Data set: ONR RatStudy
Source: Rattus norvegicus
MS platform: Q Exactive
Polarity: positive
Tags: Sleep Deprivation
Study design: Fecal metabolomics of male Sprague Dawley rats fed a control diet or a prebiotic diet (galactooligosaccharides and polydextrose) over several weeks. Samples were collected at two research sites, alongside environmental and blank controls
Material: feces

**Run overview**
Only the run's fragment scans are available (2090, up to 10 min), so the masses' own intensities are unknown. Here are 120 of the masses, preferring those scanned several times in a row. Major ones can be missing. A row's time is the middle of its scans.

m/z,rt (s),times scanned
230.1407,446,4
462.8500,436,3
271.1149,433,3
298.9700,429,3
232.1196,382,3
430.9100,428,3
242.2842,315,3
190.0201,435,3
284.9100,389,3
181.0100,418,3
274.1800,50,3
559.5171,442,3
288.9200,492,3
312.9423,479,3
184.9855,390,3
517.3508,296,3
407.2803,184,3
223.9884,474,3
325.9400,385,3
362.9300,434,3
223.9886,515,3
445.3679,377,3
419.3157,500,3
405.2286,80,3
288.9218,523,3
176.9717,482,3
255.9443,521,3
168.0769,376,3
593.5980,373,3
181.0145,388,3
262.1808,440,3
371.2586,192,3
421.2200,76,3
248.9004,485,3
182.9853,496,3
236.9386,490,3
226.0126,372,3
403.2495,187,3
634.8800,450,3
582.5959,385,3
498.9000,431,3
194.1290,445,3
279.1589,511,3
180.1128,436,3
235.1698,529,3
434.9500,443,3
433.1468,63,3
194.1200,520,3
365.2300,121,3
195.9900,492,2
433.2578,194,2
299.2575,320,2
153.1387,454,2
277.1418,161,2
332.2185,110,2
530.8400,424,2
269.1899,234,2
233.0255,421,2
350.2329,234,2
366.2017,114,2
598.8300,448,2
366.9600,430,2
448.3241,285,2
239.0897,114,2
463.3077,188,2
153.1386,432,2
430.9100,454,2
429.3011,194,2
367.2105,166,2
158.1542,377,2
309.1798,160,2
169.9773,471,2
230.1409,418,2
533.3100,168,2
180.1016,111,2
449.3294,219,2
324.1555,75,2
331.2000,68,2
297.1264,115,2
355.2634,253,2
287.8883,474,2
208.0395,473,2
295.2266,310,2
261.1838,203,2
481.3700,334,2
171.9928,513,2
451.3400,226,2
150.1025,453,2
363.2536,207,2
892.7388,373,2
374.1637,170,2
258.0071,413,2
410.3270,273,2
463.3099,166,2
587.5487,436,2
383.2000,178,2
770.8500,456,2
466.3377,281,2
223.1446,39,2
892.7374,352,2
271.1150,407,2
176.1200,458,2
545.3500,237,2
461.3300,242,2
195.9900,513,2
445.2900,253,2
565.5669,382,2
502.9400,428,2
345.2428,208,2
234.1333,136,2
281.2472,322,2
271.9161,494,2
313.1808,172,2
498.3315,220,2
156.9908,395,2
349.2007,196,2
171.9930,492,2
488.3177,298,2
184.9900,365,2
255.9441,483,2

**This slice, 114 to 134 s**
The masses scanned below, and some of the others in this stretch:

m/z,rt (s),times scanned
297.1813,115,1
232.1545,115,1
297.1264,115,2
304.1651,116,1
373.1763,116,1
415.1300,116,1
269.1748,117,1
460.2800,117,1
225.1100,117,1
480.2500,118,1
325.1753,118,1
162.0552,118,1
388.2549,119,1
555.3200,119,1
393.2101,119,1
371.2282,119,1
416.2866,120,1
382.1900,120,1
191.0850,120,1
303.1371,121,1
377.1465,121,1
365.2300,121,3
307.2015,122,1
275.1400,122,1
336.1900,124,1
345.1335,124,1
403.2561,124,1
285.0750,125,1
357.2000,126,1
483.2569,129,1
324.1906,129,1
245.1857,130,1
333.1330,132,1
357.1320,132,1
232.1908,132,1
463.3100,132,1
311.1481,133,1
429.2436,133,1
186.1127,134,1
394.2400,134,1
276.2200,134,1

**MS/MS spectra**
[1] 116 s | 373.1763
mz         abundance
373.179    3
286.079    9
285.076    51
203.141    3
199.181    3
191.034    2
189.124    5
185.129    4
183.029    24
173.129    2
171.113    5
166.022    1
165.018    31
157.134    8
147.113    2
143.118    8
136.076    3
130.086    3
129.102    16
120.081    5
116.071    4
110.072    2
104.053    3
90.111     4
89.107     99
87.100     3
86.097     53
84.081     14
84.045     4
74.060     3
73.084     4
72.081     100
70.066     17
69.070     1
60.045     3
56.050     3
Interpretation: C20H25N2O5+; most likely C20H24N2O5 as [M+H]+. No structure assigned.
Ranked candidates for C20H24N2O5 [M+H]+:
  NCCCCNCc1c(O)cc2c(c1O)C(=O)CC(c1ccc(O)cc1)O2 (in silico): 0.12
  not listed: 0.88
Assigned peaks:
  70.066 = C4H8N+
  72.081 = C4H10N+
  84.045 = C4H6NO+
  84.081 = C5H10N+
  86.097 = C5H12N+
  89.107 = C4H13N2+
  116.071 = C5H10NO2+
  120.081 = C8H10N+
  129.102 = C6H13N2O+
  143.118 = C7H15N2O+
  157.134 = C8H17N2O+
  165.018 = C8H5O4+
  171.113 = C8H15N2O2+
  183.029 = C8H7O5+
  189.124 = C8H17N2O3+
  285.076 = C16H13O5+ (loss of C4H12N2)
  373.179 = C20H25N2O5+ (precursor)

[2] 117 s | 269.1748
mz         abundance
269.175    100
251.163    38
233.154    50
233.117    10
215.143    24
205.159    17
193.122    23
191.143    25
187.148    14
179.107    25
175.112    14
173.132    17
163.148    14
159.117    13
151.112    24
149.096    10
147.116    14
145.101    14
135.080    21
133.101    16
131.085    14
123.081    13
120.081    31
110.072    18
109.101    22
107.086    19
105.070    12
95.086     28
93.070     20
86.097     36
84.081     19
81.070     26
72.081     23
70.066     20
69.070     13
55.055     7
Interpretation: Losses from the precursor: 2 H2O to 233.154, 3 H2O to 215.143, CH2O2 + H2O to 205.159. Small ions: 163.148 C12H19+, 133.101 C10H13+, 120.081 C8H10N+, 109.101 C8H13+, 107.086 C8H11+, 105.070 C8H9+, 95.086 C7H11+, 93.070 C7H9+, 86.097 C5H12N+, 84.081 C5H10N+, 81.070 C6H9+, 72.081 C4H10N+, 70.066 C4H8N+, 69.070 C5H9+, 55.055 C4H7+.

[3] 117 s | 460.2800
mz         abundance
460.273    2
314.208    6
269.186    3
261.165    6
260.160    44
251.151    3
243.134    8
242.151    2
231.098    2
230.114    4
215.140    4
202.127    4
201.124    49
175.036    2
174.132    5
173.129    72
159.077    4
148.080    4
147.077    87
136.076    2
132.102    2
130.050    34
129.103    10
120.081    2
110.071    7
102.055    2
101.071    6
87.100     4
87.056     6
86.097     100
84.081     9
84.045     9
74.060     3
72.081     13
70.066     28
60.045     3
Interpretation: C20H38N5O7+; most likely C20H37N5O7 as [M+H]+. No structure assigned. A better scan would help confirm this.
Assigned peaks:
  70.066 = C4H8N+
  72.081 = C4H10N+
  84.045 = C4H6NO+
  84.081 = C5H10N+
  86.097 = C5H12N+
  87.056 = C3H7N2O+
  101.071 = C4H9N2O+
  110.071 = C5H8N3+
  129.103 = C6H13N2O+
  130.050 = C5H8NO3+
  147.077 = C5H11N2O3+
  159.077 = C6H11N2O3+
  173.129 = C8H17N2O2+
  201.124 = C9H17N2O3+
  215.140 = C10H19N2O3+
  243.134 = C11H19N2O4+
  260.160 = C11H22N3O4+
  314.208 = C15H28N3O4+
  460.273 = C20H38N5O7+ (precursor)

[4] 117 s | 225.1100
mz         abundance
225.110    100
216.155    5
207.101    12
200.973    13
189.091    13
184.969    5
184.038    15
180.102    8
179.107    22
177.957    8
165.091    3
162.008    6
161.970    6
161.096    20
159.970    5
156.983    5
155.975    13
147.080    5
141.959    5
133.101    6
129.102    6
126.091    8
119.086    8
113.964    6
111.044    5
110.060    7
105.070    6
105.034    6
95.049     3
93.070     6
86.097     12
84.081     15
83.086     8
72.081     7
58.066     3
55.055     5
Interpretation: Losses from the precursor: H2O to 207.101. Small ions: 86.097 C5H12N+, 84.081 C5H10N+, 83.086 C6H11+, 72.081 C4H10N+, 58.066 C3H8N+, 55.055 C4H7+.

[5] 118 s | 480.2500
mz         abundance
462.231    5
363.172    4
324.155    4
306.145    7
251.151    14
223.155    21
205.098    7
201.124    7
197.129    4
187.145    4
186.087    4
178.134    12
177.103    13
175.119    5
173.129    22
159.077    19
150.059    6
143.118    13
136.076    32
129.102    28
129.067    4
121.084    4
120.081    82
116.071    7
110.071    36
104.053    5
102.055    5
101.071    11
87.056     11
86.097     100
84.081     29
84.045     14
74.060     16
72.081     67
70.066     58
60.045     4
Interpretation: Formula candidates: C27H34N3O5+ 0.09. Small ions: 120.081 C8H10N+, 116.071 C5H10NO2+, 102.055 C4H8NO2+, 101.071 C4H9N2O+, 87.056 C3H7N2O+, 86.097 C5H12N+, 84.081 C5H10N+, 84.045 C4H6NO+, 74.060 C3H8NO+, 72.081 C4H10N+, 70.066 C4H8N+.

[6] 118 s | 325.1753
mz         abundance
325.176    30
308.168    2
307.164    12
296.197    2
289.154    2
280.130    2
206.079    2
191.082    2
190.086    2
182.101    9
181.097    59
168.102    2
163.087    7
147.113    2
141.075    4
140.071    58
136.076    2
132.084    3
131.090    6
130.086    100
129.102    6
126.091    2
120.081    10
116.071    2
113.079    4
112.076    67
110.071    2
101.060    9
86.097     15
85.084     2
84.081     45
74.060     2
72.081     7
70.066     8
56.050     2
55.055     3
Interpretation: Best ion formula, uncertain: C16H25N2O5+. The call may need more than this one scan.
Assigned peaks:
  70.066 = C4H8N+
  72.081 = C4H10N+
  84.081 = C5H10N+
  86.097 = C5H12N+
  101.060 = C5H9O2+
  112.076 = C6H10NO+
  120.081 = C8H10N+
  129.102 = C6H13N2O+
  130.086 = C6H12NO2+
  140.071 = C7H10NO2+
  163.087 = C9H11N2O+
  181.097 = C9H13N2O2+
  307.164 = C16H23N2O4+ (loss of H2O)
  325.176 = C16H25N2O5+ (precursor)

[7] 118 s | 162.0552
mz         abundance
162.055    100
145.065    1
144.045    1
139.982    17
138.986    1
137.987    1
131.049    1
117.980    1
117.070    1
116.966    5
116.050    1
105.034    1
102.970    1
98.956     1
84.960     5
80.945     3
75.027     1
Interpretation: Reads as magnesium adduct ion (MgC3H12N3OS+).

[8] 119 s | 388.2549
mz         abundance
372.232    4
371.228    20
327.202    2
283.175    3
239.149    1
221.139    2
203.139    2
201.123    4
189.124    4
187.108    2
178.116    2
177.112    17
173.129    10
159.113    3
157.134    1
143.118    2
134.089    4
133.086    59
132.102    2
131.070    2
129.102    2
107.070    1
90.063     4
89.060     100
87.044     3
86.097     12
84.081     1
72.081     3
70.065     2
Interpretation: Likely Octaethylene glycol, OCCOCCOCCOCCOCCOCCOCCOCCO (C16H34O9, [M+NH4]+). Likely class: Organooxygen compounds.
Ranked candidates for C16H34O9 [M+NH4]+:
  Octaethylene glycol, OCCOCCOCCOCCOCCOCCOCCOCCO: 0.88
  not listed: 0.12
Assigned peaks:
  89.060 = C4H9O2+ from *CCOCCO
  133.086 = C6H13O3+ from *CCOCCOCCO
  177.112 = C8H17O4+ from *CCOCCOCCOCCO
  371.228 = C16H35O9+ (loss of NH3)

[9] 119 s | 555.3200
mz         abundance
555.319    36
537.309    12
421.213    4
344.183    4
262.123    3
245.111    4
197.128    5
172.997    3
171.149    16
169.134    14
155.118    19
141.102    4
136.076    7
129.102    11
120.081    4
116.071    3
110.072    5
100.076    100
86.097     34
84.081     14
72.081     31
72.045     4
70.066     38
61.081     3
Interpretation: Best ion formula, uncertain: C30H43N4O6+. A better scan would help confirm this.
Assigned peaks:
  70.066 = C4H8N+
  72.081 = C4H10N+
  84.081 = C5H10N+
  86.097 = C5H12N+
  100.076 = C5H10NO+
  110.072 = C5H8N3+
  129.102 = C6H13N2O+
  136.076 = C8H10NO+
  155.118 = C8H15N2O+
  169.134 = C9H17N2O+
  171.149 = C9H19N2O+
  197.128 = C10H17N2O2+
  537.309 = C30H41N4O5+ (loss of H2O)
  555.319 = C30H43N4O6+ (precursor)

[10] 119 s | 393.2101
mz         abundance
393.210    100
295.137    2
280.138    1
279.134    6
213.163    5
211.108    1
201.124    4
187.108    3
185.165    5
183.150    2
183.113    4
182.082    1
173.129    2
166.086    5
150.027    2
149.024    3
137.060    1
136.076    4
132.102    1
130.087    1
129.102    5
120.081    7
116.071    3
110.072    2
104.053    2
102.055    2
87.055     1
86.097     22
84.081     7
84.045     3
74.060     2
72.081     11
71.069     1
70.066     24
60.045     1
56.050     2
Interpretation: Comes out with scan 8, and the two masses fit one molecule, C16H34O9, as [M+NH4]+ there and [M+Na]+ here. From this scan alone: Best ion formula, uncertain: C17H30N4NaO5+. The call may need more than this one scan.
Assigned peaks:
  56.050 = C3H6N+
  60.045 = C2H6NO+
  70.066 = C4H8N+
  72.081 = C4H10N+
  74.060 = C3H8NO+
  84.045 = C4H6NO+
  84.081 = C5H10N+
  86.097 = C5H12N+
  87.055 = C3H7N2O+
  102.055 = C4H8NO2+
  110.072 = C5H8N3+
  116.071 = C5H10NO2+
  120.081 = C8H10N+
  129.102 = C6H13N2O+
  130.087 = C6H12NO2+
  132.102 = C6H14NO2+
  136.076 = C8H10NO+
  137.060 = C8H9O2+
  149.024 = C8H5O3+
  150.027 = C4H5N3NaO2+
  166.086 = C9H12NO2+
  173.129 = C8H17N2O2+
  183.113 = C9H15N2O2+
  183.150 = C10H19N2O+
  185.165 = C10H21N2O+
  187.108 = C8H15N2O3+
  279.134 = C14H19N2O4+
  295.137 = C11H20N4NaO4+ (loss of C6H10O)
  393.210 = C17H30N4NaO5+ (precursor)

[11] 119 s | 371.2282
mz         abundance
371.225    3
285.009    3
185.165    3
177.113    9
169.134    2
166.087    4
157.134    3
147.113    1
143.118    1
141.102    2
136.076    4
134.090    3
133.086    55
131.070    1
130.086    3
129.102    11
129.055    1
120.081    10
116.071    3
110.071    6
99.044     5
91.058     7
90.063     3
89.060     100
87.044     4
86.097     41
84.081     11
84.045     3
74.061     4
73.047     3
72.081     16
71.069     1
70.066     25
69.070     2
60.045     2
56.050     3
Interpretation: Elutes with scan 8, and together they fit one molecule, C16H34O9, as [M+NH4]+ there and [M+H]+ here. Going by this scan only: Formula candidates: C17H31N4O5+ 0.13. Small ions: 120.081 C8H10N+, 89.060 C4H9O2+, 86.097 C5H12N+, 84.081 C5H10N+, 72.081 C4H10N+, 70.066 C4H8N+.

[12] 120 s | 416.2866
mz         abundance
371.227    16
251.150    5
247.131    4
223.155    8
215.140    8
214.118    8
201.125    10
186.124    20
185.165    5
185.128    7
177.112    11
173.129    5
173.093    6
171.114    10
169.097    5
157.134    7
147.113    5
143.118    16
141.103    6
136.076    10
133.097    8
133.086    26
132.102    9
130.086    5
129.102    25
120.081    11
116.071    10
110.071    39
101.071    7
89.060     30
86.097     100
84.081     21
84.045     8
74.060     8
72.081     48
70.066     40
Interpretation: Best ion formula, uncertain: C18H42NO9+. A better scan would help confirm this.
Assigned peaks:
  89.060 = C4H9O2+
  133.086 = C6H13O3+
  177.112 = C8H17O4+
  223.155 = C10H23O5+
  371.227 = C16H35O9+ (loss of C2H7N)

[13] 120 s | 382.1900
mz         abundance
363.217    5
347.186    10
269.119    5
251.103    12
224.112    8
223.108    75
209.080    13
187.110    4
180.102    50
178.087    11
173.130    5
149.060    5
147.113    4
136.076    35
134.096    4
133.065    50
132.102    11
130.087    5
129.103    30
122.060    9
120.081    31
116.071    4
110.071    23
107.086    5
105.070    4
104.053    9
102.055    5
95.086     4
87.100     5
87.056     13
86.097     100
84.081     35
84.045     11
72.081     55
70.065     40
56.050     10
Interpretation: Small ions: 120.081 C8H10N+, 102.055 C4H8NO2+, 87.056 C3H7N2O+, 86.097 C5H12N+, 84.081 C5H10N+, 84.045 C4H6NO+, 72.081 C4H10N+, 70.065 C4H8N+, 56.050 C3H6N+.

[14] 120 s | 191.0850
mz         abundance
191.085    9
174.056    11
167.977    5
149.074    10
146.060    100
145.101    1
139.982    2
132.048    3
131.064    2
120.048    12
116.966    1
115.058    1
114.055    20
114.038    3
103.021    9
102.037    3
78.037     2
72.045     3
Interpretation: C7H15N2O2S+; most likely C7H14N2O2S as [M+H]+. No structure assigned. Much of the strong signal is not assigned to this ion.

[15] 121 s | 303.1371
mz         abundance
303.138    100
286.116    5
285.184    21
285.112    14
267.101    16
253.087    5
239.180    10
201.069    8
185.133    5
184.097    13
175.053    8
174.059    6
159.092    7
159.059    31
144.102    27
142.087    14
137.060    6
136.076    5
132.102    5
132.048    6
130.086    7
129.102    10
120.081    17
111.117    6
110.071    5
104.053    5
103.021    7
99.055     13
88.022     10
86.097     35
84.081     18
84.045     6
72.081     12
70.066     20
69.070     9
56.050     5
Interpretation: Best ion formula, uncertain: C13H23N2O4S+.
Assigned peaks:
  56.050 = C3H6N+
  69.070 = C5H9+
  70.066 = C4H8N+
  72.081 = C4H10N+
  84.045 = C4H6NO+
  84.081 = C5H10N+
  86.097 = C5H12N+
  88.022 = C3H6NS+
  99.055 = C4H7N2O+
  103.021 = C4H7OS+
  104.053 = C4H10NS+
  111.117 = C8H15+
  120.081 = C8H10N+
  129.102 = C6H13N2O+
  130.086 = C6H12NO2+
  132.048 = C5H10NOS+
  132.102 = C6H14NO2+
  136.076 = C8H10NO+
  137.060 = C8H9O2+
  142.087 = C7H12NO2+
  144.102 = C7H14NO2+
  159.059 = C6H11N2OS+
  159.092 = C10H11N2+
  174.059 = C7H12NO2S+
  175.053 = C6H11N2O2S+
  184.097 = C9H14NO3+
  201.069 = C8H13N2O2S+
  303.138 = C13H23N2O4S+ (precursor)

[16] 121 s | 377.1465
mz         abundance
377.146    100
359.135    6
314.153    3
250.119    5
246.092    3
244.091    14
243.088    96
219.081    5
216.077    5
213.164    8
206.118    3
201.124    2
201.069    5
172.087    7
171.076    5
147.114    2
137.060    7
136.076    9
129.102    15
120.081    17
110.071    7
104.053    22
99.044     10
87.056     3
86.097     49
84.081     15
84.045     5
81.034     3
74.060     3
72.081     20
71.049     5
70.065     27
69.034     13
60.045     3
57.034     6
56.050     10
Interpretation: Likely Riboflavin, Cc1cc2nc3c(=O)[nH]c(=O)nc-3n(CC(O)C(O)C(O)CO)c2cc1C (C17H20N4O6, [M+H]+). Likely class: Pteridines and derivatives.
Ranked candidates for C17H20N4O6 [M+H]+:
  Riboflavin, Cc1cc2nc3c(=O)[nH]c(=O)nc-3n(CC(O)C(O)C(O)CO)c2cc1C: 0.86
  not listed: 0.14
Assigned peaks:
  56.050 = C3H6N+
  57.034 = C3H5O+
  69.034 = C4H5O+
  70.065 = C4H8N+
  71.049 = C4H7O+
  72.081 = C4H10N+
  84.045 = C4H6NO+
  84.081 = C5H10N+
  86.097 = C5H12N+
  99.044 = C5H7O2+
  110.071 = C5H8N3+
  120.081 = C8H10N+
  129.102 = C6H13N2O+
  136.076 = C8H10NO+
  137.060 = C8H9O2+
  171.076 = C7H11N2O3+
  172.087 = C10H10N3+
  216.077 = C11H10N3O2+
  250.119 = C12H16N3O3+
  359.135 = C17H19N4O5+ (loss of H2O)
  377.146 = C17H21N4O6+ (precursor)

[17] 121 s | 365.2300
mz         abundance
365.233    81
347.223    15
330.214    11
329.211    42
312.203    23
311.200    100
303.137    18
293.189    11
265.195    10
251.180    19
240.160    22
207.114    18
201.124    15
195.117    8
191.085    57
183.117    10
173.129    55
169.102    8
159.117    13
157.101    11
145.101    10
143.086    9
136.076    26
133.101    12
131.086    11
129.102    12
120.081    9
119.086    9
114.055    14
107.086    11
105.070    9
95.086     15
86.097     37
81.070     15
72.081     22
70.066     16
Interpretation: Losses from the precursor: 3 H2O to 311.200. Small ions: 169.102 C13H13+, 159.117 C12H15+, 157.101 C12H13+, 145.101 C11H13+, 143.086 C11H11+, 133.101 C10H13+, 131.086 C10H11+, 120.081 C8H10N+, 119.086 C9H11+, 114.055 C5H8NO2+, 107.086 C8H11+, 105.070 C8H9+, 95.086 C7H11+, 86.097 C5H12N+, 81.070 C6H9+, 72.081 C4H10N+, 70.066 C4H8N+.

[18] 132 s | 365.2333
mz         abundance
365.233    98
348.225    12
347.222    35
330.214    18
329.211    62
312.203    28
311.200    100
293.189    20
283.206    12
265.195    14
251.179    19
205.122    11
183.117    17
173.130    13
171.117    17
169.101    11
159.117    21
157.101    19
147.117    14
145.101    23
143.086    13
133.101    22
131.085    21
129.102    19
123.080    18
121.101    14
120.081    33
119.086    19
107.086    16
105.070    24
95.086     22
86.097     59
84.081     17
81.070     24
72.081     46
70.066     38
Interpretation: Losses from the precursor: H2O to 347.222, 2 H2O to 329.211, 3 H2O to 311.200. Small ions: 171.117 C13H15+, 159.117 C12H15+, 157.101 C12H13+, 147.117 C11H15+, 145.101 C11H13+, 143.086 C11H11+, 133.101 C10H13+, 131.085 C10H11+, 120.081 C8H10N+, 119.086 C9H11+, 107.086 C8H11+, 105.070 C8H9+, 95.086 C7H11+, 86.097 C5H12N+, 84.081 C5H10N+, 81.070 C6H9+, 72.081 C4H10N+, 70.066 C4H8N+.

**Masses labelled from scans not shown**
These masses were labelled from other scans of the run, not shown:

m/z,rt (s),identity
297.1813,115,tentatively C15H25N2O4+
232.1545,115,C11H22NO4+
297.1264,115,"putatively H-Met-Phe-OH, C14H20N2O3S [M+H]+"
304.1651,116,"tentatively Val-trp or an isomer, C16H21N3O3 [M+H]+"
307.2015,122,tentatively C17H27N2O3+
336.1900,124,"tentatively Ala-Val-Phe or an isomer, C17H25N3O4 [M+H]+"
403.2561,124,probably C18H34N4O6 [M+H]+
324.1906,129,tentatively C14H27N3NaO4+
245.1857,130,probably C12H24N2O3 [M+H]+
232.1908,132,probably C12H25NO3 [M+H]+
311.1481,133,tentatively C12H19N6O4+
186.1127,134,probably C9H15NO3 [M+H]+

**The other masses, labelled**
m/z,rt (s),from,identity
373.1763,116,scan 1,probably C20H24N2O5 [M+H]+
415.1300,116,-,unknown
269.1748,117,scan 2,unknown
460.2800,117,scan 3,probably C20H37N5O7 [M+H]+
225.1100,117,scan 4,unknown
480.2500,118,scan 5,unknown
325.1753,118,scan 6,tentatively C16H25N2O5+
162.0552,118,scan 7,probably a magnesium adduct ion
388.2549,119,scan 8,"likely Octaethylene glycol, C16H34O9 [M+NH4]+, usually a lab contaminant"
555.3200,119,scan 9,tentatively C30H43N4O6+
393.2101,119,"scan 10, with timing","tentatively C17H30N4NaO5+, though it may just be [M+Na]+ of the molecule that gives 388.2549 (likely Octaethylene glycol), usually a lab contaminant"
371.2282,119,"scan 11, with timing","probably [M+H]+ of the molecule that gives 388.2549 (likely Octaethylene glycol), usually a lab contaminant"
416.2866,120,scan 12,tentatively C18H42NO9+
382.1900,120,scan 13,unknown
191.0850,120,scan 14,probably C7H14N2O2S [M+H]+ (the spectrum may be mixed)
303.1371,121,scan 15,tentatively C13H23N2O4S+
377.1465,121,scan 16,"likely Riboflavin, C17H20N4O6 [M+H]+"
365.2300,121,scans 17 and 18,unknown
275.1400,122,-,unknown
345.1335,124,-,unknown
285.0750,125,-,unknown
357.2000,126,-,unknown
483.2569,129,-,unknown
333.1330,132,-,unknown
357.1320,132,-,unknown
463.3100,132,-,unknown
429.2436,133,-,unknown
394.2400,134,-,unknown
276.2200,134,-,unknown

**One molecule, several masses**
- At 119 s, 2 masses probably come from one molecule, likely Octaethylene glycol (C16H34O9), usually a lab contaminant: 388.2549 [M+NH4]+ and 371.2282 [M+H]+.